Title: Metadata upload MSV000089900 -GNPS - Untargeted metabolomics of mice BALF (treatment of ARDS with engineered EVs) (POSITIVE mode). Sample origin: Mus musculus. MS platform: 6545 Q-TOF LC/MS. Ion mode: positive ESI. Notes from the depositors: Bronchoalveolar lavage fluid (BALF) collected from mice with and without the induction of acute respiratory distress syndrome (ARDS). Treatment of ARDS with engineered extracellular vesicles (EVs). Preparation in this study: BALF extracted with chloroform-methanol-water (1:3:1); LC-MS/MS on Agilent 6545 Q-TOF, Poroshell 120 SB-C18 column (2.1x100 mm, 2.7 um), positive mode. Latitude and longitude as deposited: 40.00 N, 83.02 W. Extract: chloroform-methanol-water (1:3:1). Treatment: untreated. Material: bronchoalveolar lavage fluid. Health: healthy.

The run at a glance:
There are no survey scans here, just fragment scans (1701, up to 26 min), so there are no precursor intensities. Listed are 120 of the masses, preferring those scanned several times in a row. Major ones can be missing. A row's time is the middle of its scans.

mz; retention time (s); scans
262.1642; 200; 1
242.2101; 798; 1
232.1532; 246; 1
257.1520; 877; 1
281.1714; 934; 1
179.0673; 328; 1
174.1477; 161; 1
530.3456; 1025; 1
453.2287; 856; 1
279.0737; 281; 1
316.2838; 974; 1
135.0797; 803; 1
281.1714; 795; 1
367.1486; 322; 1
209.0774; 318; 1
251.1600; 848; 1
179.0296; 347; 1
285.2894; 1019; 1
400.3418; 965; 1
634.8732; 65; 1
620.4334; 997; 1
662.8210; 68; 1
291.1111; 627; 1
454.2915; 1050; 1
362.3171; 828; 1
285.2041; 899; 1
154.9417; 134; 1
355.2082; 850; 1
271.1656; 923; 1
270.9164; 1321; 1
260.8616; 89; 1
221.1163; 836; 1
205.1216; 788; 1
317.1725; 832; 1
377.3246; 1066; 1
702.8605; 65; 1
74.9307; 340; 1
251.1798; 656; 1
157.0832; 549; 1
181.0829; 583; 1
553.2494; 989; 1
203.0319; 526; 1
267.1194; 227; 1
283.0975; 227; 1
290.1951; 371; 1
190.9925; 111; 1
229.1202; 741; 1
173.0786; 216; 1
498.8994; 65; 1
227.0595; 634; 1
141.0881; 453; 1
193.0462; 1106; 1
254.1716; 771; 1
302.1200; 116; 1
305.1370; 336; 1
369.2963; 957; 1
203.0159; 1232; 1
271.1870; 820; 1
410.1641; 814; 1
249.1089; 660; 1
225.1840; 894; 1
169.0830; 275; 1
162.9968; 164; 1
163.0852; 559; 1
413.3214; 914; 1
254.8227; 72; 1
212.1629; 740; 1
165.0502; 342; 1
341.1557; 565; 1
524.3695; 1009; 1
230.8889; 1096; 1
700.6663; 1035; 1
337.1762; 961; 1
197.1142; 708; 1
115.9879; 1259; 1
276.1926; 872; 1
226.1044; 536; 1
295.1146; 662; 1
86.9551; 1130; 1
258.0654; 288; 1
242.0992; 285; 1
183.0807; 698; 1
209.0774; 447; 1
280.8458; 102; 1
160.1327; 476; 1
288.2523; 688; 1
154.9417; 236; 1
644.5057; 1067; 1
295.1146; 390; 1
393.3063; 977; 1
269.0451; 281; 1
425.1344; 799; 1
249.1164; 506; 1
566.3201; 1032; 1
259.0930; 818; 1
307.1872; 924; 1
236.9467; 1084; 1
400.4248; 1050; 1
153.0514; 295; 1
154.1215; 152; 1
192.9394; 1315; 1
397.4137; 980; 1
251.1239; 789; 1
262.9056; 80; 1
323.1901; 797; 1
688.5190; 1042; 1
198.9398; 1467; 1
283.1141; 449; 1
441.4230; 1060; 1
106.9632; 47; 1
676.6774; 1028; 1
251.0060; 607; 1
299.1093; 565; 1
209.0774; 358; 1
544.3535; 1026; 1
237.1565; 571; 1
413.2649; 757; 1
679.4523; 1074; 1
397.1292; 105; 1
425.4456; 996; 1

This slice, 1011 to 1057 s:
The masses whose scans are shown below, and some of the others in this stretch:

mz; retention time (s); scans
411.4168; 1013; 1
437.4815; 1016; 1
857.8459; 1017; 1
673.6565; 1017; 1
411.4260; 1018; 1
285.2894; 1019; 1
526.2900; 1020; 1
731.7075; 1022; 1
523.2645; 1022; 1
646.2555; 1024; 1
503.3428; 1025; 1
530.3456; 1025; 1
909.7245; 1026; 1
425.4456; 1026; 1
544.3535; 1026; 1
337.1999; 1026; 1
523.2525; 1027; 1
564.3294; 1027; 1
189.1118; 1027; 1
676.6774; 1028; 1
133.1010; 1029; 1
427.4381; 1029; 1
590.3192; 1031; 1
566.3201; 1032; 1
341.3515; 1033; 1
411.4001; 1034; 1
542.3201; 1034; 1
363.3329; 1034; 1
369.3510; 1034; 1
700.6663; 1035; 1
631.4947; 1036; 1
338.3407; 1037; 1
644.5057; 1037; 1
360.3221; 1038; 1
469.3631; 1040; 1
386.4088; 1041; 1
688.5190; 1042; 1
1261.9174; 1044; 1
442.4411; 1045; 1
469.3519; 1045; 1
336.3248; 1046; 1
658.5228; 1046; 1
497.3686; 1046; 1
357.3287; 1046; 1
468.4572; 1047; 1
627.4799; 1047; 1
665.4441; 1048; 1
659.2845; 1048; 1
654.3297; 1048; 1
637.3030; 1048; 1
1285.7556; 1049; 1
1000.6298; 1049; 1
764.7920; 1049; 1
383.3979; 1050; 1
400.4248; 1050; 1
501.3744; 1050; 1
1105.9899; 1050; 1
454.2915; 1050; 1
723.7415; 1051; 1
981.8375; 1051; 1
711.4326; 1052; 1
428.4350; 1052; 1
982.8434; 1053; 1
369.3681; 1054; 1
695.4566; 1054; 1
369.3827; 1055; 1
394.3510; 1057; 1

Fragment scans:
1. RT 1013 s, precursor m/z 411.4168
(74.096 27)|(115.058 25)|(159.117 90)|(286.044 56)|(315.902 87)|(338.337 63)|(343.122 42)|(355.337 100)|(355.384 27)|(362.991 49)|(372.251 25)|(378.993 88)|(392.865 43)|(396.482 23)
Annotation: Formula: undetermined. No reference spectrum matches.

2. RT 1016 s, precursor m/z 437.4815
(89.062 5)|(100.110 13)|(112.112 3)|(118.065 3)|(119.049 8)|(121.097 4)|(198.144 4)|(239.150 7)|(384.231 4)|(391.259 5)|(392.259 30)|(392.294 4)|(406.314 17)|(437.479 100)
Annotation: Formula: undetermined. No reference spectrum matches.

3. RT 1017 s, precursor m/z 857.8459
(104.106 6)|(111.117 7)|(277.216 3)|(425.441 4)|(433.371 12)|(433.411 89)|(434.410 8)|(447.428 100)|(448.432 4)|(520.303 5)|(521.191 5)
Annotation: Formula: undetermined. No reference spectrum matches.

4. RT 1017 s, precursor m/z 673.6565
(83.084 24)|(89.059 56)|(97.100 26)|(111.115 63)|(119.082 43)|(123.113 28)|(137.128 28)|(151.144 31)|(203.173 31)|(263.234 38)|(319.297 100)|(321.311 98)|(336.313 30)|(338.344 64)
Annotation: Formula: undetermined. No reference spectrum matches.

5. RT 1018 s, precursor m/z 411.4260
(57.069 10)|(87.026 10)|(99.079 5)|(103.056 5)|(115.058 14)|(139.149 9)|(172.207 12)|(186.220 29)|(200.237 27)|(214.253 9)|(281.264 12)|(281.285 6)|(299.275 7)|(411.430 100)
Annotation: Formula: undetermined. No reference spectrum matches.

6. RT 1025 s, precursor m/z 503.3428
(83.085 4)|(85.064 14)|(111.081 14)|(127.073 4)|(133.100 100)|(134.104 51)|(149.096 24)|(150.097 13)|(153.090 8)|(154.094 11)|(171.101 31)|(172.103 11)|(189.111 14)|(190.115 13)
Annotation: Formula: undetermined. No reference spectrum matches.

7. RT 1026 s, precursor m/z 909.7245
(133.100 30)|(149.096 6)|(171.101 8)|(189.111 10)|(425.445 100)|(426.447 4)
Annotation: Formula: undetermined. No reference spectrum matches.

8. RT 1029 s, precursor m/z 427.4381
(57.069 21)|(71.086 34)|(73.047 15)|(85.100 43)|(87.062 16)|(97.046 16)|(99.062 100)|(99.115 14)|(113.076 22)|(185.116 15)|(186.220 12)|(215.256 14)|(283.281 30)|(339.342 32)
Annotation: Formula: undetermined. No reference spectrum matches.

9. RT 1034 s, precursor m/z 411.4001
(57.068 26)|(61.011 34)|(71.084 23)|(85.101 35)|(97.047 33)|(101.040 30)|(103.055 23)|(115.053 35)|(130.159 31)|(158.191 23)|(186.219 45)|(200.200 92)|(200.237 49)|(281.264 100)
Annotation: Formula: undetermined. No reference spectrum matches.

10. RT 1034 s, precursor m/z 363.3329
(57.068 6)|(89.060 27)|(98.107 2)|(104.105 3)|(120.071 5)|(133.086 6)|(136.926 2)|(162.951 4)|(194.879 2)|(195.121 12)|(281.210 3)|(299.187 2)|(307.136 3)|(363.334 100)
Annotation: Ion formula C21H44N2NaO+; adduct and structure open. This ion alone may not settle the call.

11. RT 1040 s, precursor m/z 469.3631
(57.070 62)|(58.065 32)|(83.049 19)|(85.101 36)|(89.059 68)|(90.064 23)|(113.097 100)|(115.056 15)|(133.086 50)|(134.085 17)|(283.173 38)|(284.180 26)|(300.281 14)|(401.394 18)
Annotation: Formula: undetermined. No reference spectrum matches.

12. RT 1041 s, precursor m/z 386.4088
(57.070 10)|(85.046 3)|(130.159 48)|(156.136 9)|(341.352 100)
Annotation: Neutral losses: C2H7N to 341.352. Ranked ion formulas (unconfirmed): C23H52N3O+, score 0.24. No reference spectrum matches.

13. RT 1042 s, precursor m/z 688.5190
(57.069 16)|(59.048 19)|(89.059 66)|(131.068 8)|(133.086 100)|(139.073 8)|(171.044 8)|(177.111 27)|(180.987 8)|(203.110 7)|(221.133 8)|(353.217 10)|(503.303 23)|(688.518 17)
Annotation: Likely formula C34H70O12 ([M+NH4]+, ion C34H74NO12+). Class: Organooxygen compounds.
Chance of each structure for C34H70O12 [M+NH4]+:
- CCCCCCCCCCCCOCCOCCOCCOCCOCCOCCOCCOCCOCCOCCOCCO 0.19
- not listed 0.81
Annotated peaks:
- m/z 688.518 C34H74NO12+ precursor
- m/z 503.303 C22H47O12+ (loss of C12H27N)
- m/z 353.217 C16H33O8+
- m/z 177.111 C8H17O4+
- m/z 171.044 C11H7O2+
- m/z 133.086 C6H13O3+
- m/z 89.059 C4H9O2+
- m/z 59.048 C3H7O+
- m/z 57.069 C4H9+

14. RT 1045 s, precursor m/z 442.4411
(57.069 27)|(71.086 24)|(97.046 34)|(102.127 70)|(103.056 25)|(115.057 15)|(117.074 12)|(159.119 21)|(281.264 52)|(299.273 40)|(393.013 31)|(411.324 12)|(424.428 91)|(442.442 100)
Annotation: Formula: undetermined. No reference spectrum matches.

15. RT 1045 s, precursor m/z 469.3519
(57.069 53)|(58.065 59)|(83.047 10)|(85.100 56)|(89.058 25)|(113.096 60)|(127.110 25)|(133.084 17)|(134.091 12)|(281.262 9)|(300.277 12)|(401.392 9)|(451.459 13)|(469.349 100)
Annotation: Best ion formula, uncertain: C27H49O6+.

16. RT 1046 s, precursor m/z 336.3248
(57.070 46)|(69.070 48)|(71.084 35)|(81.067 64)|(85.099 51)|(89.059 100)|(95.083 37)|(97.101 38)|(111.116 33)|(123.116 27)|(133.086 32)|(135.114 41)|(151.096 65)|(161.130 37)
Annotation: Best ion formula, uncertain: C22H42NO+. This scan alone may not settle the call. Some main peaks are unassigned, so the spectrum may be mixed.

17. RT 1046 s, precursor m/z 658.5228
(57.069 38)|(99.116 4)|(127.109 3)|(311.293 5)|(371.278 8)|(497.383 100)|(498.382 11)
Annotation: Likely formula C37H68O8 ([M+NH4]+, ion C37H72NO8+). Class: Carboxylic acids and derivatives.
Chance of each structure for C37H68O8 [M+NH4]+:
- CCCCC(CC)C(=O)OCC(COC(=O)C(CC)CCCC)(COC(=O)C(CC)CCCC)COC(=O)C(CC)CCCC 0.43
- CCCC(CCC)C(=O)OCC(COC(=O)C(CCC)CCC)(COC(=O)C(CCC)CCC)COC(=O)C(CCC)CCC 0.13
- CC(C)C(C(=O)OCC(COC(=O)C(C(C)C)C(C)C)(COC(=O)C(C(C)C)C(C)C)COC(=O)C(C(C)C)C(C)C)C(C)C 0.05
- [3-octanoyloxy-2,2-bis(octanoyloxymethyl)propyl] octanoate, CCCCCCCC(=O)OCC(COC(=O)CCCCCCC)(COC(=O)CCCCCCC)COC(=O)CCCCCCC 0.04
- not listed 0.35
Annotated peaks:
- m/z 497.383 C29H53O6+ (loss of C8H19NO2)
- m/z 371.278 C21H39O5+
- m/z 311.293 C20H39O2+
- m/z 99.116 C7H15+
- m/z 57.069 C4H9+

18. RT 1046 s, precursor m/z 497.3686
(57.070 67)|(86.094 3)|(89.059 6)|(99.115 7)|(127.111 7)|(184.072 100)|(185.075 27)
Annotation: Formula: undetermined. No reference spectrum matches.

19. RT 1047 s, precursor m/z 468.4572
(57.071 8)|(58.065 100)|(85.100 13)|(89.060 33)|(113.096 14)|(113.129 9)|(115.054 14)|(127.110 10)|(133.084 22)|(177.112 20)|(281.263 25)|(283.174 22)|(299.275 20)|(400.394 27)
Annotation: Neutral losses: C5H8 to 400.394. Formula: undetermined. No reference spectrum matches.

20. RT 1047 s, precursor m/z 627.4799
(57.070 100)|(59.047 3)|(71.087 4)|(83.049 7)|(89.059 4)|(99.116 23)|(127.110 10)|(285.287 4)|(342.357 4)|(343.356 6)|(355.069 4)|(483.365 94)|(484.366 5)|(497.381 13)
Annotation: Best ion formula, uncertain: C36H67O8+.
Chance of each structure for C36H66O8 [M+H]+:
- 2,3,4-tris(2-ethylhexanoyloxy)butyl 2-ethylhexanoate, CCCCC(CC)C(=O)OCC(OC(=O)C(CC)CCCC)C(COC(=O)C(CC)CCCC)OC(=O)C(CC)CCCC 0.11
- not listed 0.89
Annotated peaks:
- m/z 497.381 C29H53O6+ (loss of C7H14O2)
- m/z 483.365 C28H51O6+ (loss of C8H16O2)
- m/z 343.356 C22H47O2+
- m/z 99.116 C7H15+
- m/z 83.049 C5H7O+
- m/z 57.070 C4H9+

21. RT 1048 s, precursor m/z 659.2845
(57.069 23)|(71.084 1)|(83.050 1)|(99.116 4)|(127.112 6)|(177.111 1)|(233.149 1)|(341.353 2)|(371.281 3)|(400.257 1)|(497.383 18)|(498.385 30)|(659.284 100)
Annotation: Best ion formula, uncertain: C33H50NaO8P2+. This ion alone may not settle the call.

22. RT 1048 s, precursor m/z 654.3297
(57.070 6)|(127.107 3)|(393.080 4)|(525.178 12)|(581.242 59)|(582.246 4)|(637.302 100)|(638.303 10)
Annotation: Tentatively CC(C)(C)c1ccc(OP2(=O)OCC3(CO2)COP(=O)(Oc2ccc(C(C)(C)C)cc2C(C)(C)C)OC3)c(C(C)(C)C)c1 (C33H50O8P2, [M+NH4]+). This scan alone may not settle the call.
Chance of each structure for C33H50O8P2 [M+NH4]+:
- CC(C)(C)c1ccc(OP2(=O)OCC3(CO2)COP(=O)(Oc2ccc(C(C)(C)C)cc2C(C)(C)C)OC3)c(C(C)(C)C)c1 0.58
- not listed 0.42
Annotated peaks:
- m/z 637.302 C33H51O8P2+ (loss of NH3)
- m/z 581.242 C29H43O8P2+ (loss of C4H11N)
- m/z 525.178 C25H35O8P2+ (loss of C8H19N)
- m/z 57.070 C4H9+

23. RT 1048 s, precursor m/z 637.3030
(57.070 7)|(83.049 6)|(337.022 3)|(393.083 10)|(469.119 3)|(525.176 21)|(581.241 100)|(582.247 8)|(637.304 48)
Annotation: Elutes with scan 22, and the two masses fit one molecule, C33H50O8P2, as [M+NH4]+ there and [M+H]+ here. That would make the ion C33H51O8P2+.
Annotated peaks:
- m/z 637.304 C33H51O8P2+ precursor
- m/z 581.241 C29H43O8P2+ (loss of C4H8)
- m/z 525.176 C25H35O8P2+ (loss of C8H16)
- m/z 393.083 C15H23O8P2+
- m/z 83.049 C5H7O+
- m/z 57.070 C4H9+

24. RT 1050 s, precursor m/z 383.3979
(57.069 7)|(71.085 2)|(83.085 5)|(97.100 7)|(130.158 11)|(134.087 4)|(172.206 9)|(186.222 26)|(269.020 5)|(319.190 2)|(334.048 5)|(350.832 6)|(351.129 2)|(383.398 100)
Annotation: Best ion formula, uncertain: C24H51N2O+.
Annotated peaks:
- m/z 383.398 C24H51N2O+ precursor
- m/z 186.222 C12H28N+ (loss of C12H23NO)
- m/z 172.206 C11H26N+
- m/z 130.158 C8H20N+
- m/z 97.100 C7H13+
- m/z 83.085 C6H11+
- m/z 71.085 C5H11+
- m/z 57.069 C4H9+

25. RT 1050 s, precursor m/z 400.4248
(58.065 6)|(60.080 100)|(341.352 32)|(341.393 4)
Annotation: Best ion formula, uncertain: C24H54N3O+. This ion alone may not settle the call.
Annotated peaks:
- m/z 341.352 C21H45N2O+ (loss of C3H9N)
- m/z 60.080 C3H10N+
- m/z 58.065 C3H8N+

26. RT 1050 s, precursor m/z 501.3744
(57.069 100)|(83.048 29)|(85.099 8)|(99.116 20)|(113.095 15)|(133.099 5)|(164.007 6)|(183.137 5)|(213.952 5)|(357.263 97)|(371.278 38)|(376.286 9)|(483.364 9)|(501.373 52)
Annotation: Ranked ion formulas (unconfirmed): C28H53O7+, score 0.61. If right, neutral C28H52O7, [M+H]+. Assuming C28H53O7+: fragments: 483.364 C28H51O6+, 371.278 C21H39O5+, 357.263 C20H37O5+, 183.137 C11H19O2+, 113.095 C7H13O+, 99.116 C7H15+, 83.048 C5H7O+, 57.069 C4H9+. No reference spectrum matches.

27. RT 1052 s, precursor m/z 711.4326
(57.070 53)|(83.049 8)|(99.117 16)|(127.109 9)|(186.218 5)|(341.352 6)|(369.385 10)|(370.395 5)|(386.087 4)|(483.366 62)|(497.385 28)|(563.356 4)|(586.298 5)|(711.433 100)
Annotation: Formula: undetermined. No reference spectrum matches.

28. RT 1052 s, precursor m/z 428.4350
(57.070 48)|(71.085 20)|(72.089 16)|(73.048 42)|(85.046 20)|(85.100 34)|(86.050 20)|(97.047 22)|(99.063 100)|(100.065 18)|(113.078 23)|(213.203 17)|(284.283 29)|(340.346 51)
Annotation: Formula: undetermined. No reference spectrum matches.

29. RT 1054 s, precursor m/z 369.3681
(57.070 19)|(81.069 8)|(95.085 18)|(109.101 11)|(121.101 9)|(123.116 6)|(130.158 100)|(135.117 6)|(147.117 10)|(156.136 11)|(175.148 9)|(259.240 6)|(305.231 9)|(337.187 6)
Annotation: Formula: undetermined. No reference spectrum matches.

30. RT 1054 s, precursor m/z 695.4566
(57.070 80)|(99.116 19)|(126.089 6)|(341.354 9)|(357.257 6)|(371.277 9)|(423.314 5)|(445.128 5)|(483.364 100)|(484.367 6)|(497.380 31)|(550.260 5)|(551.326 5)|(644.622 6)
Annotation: Formula: undetermined. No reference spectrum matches.

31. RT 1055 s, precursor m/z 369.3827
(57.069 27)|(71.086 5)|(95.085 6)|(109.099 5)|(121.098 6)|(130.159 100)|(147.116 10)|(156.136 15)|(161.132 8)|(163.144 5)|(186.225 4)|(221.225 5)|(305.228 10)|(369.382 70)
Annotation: Likely formula C23H48N2O ([M+H]+, ion C23H49N2O+). Class: Organic carbonic acids and derivatives.
Chance of each structure for C23H48N2O [M+H]+:
- CCCCCCCCCCCCCCNC(=O)N(CCCC)CCCC (in silico) 0.14
- not listed 0.86
Annotated peaks:
- m/z 369.382 C23H49N2O+ precursor
- m/z 161.132 C12H17+
- m/z 147.116 C11H15+
- m/z 130.159 C8H20N+
- m/z 95.085 C7H11+
- m/z 71.086 C5H11+
- m/z 57.069 C4H9+

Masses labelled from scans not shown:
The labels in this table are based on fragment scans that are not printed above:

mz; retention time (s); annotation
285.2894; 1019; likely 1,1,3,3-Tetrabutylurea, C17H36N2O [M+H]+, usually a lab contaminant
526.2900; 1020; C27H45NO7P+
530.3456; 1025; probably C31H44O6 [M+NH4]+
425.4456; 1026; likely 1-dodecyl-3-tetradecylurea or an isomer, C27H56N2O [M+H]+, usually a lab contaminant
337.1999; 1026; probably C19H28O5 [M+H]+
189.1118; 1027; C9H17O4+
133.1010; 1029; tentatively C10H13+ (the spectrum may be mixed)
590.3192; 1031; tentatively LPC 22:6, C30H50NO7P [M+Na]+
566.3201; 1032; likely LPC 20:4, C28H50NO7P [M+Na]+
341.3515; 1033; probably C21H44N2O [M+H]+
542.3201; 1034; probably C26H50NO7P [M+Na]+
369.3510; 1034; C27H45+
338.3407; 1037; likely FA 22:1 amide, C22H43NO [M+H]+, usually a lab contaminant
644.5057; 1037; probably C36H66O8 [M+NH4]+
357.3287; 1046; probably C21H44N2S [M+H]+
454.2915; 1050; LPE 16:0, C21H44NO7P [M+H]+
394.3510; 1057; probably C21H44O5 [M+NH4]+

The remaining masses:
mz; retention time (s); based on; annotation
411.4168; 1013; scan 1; unlabelled
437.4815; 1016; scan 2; unlabelled
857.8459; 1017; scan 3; unlabelled
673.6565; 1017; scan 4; unlabelled
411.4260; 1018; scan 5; unlabelled
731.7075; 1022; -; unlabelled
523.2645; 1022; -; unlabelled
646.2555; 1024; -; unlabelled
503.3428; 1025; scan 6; unlabelled
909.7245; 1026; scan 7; unlabelled
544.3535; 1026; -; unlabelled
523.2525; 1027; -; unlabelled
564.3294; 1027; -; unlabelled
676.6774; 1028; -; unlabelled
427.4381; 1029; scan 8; unlabelled
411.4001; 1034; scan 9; unlabelled
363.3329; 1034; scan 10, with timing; probably [M+Na]+ of the molecule that gives 341.3515 (C21H44N2O)
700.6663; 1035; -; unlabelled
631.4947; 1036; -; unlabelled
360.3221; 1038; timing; probably [M+Na]+ of the molecule that gives 338.3407 (likely FA 22:1 amide), usually a lab contaminant
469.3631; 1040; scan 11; unlabelled
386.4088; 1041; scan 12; unlabelled
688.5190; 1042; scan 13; probably C34H70O12 [M+NH4]+
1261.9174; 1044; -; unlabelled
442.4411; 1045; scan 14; unlabelled
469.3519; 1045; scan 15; tentatively C27H49O6+
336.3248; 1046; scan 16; tentatively C22H42NO+ (the spectrum may be mixed)
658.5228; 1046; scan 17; probably C37H68O8 [M+NH4]+
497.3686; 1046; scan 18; unlabelled
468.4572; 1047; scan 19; unlabelled
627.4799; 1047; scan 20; tentatively C36H67O8+
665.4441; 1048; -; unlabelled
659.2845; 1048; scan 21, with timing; probably [M+Na]+ of the molecule that gives 654.3297 (C33H50O8P2), usually a lab contaminant
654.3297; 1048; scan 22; tentatively CC(C)(C)c1ccc(OP2(=O)OCC3(CO2)COP(=O)(Oc2ccc(C(C)(C)C)cc2C(C)(C)C)OC3)c(C(C)(C)C)c1, C33H50O8P2 [M+NH4]+, usually a lab contaminant
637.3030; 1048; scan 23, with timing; probably [M+H]+ of the molecule that gives 654.3297 (C33H50O8P2), usually a lab contaminant
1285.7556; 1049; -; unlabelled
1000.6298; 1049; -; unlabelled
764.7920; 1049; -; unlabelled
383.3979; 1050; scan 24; tentatively C24H51N2O+
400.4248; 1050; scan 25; tentatively C24H54N3O+
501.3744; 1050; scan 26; unlabelled
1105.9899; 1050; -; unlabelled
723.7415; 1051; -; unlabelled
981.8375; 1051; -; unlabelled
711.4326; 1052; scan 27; unlabelled
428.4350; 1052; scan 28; unlabelled
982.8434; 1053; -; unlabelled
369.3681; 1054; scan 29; unlabelled
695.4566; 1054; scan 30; unlabelled
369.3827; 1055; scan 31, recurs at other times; probably C23H48N2O [M+H]+ (perhaps background, or a peak's tail)

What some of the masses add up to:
- At 1033 s, 2 masses probably come from one molecule, C21H44N2O: 341.3515 [M+H]+ and 363.3329 [M+Na]+.
- At 1037 s, 2 masses probably come from one molecule, likely FA 22:1 amide (C22H43NO), usually a lab contaminant: 338.3407 [M+H]+ and 360.3221 [M+Na]+.
- At 1048 s, 3 masses probably come from one molecule, tentatively CC(C)(C)c1ccc(OP2(=O)OCC3(CO2)COP(=O)(Oc2ccc(C(C)(C)C)cc2C(C)(C)C)OC3)c(C(C)(C)C)c1 (C33H50O8P2), usually a lab contaminant: 654.3297 [M+NH4]+, 637.3030 [M+H]+ and 659.2845 [M+Na]+.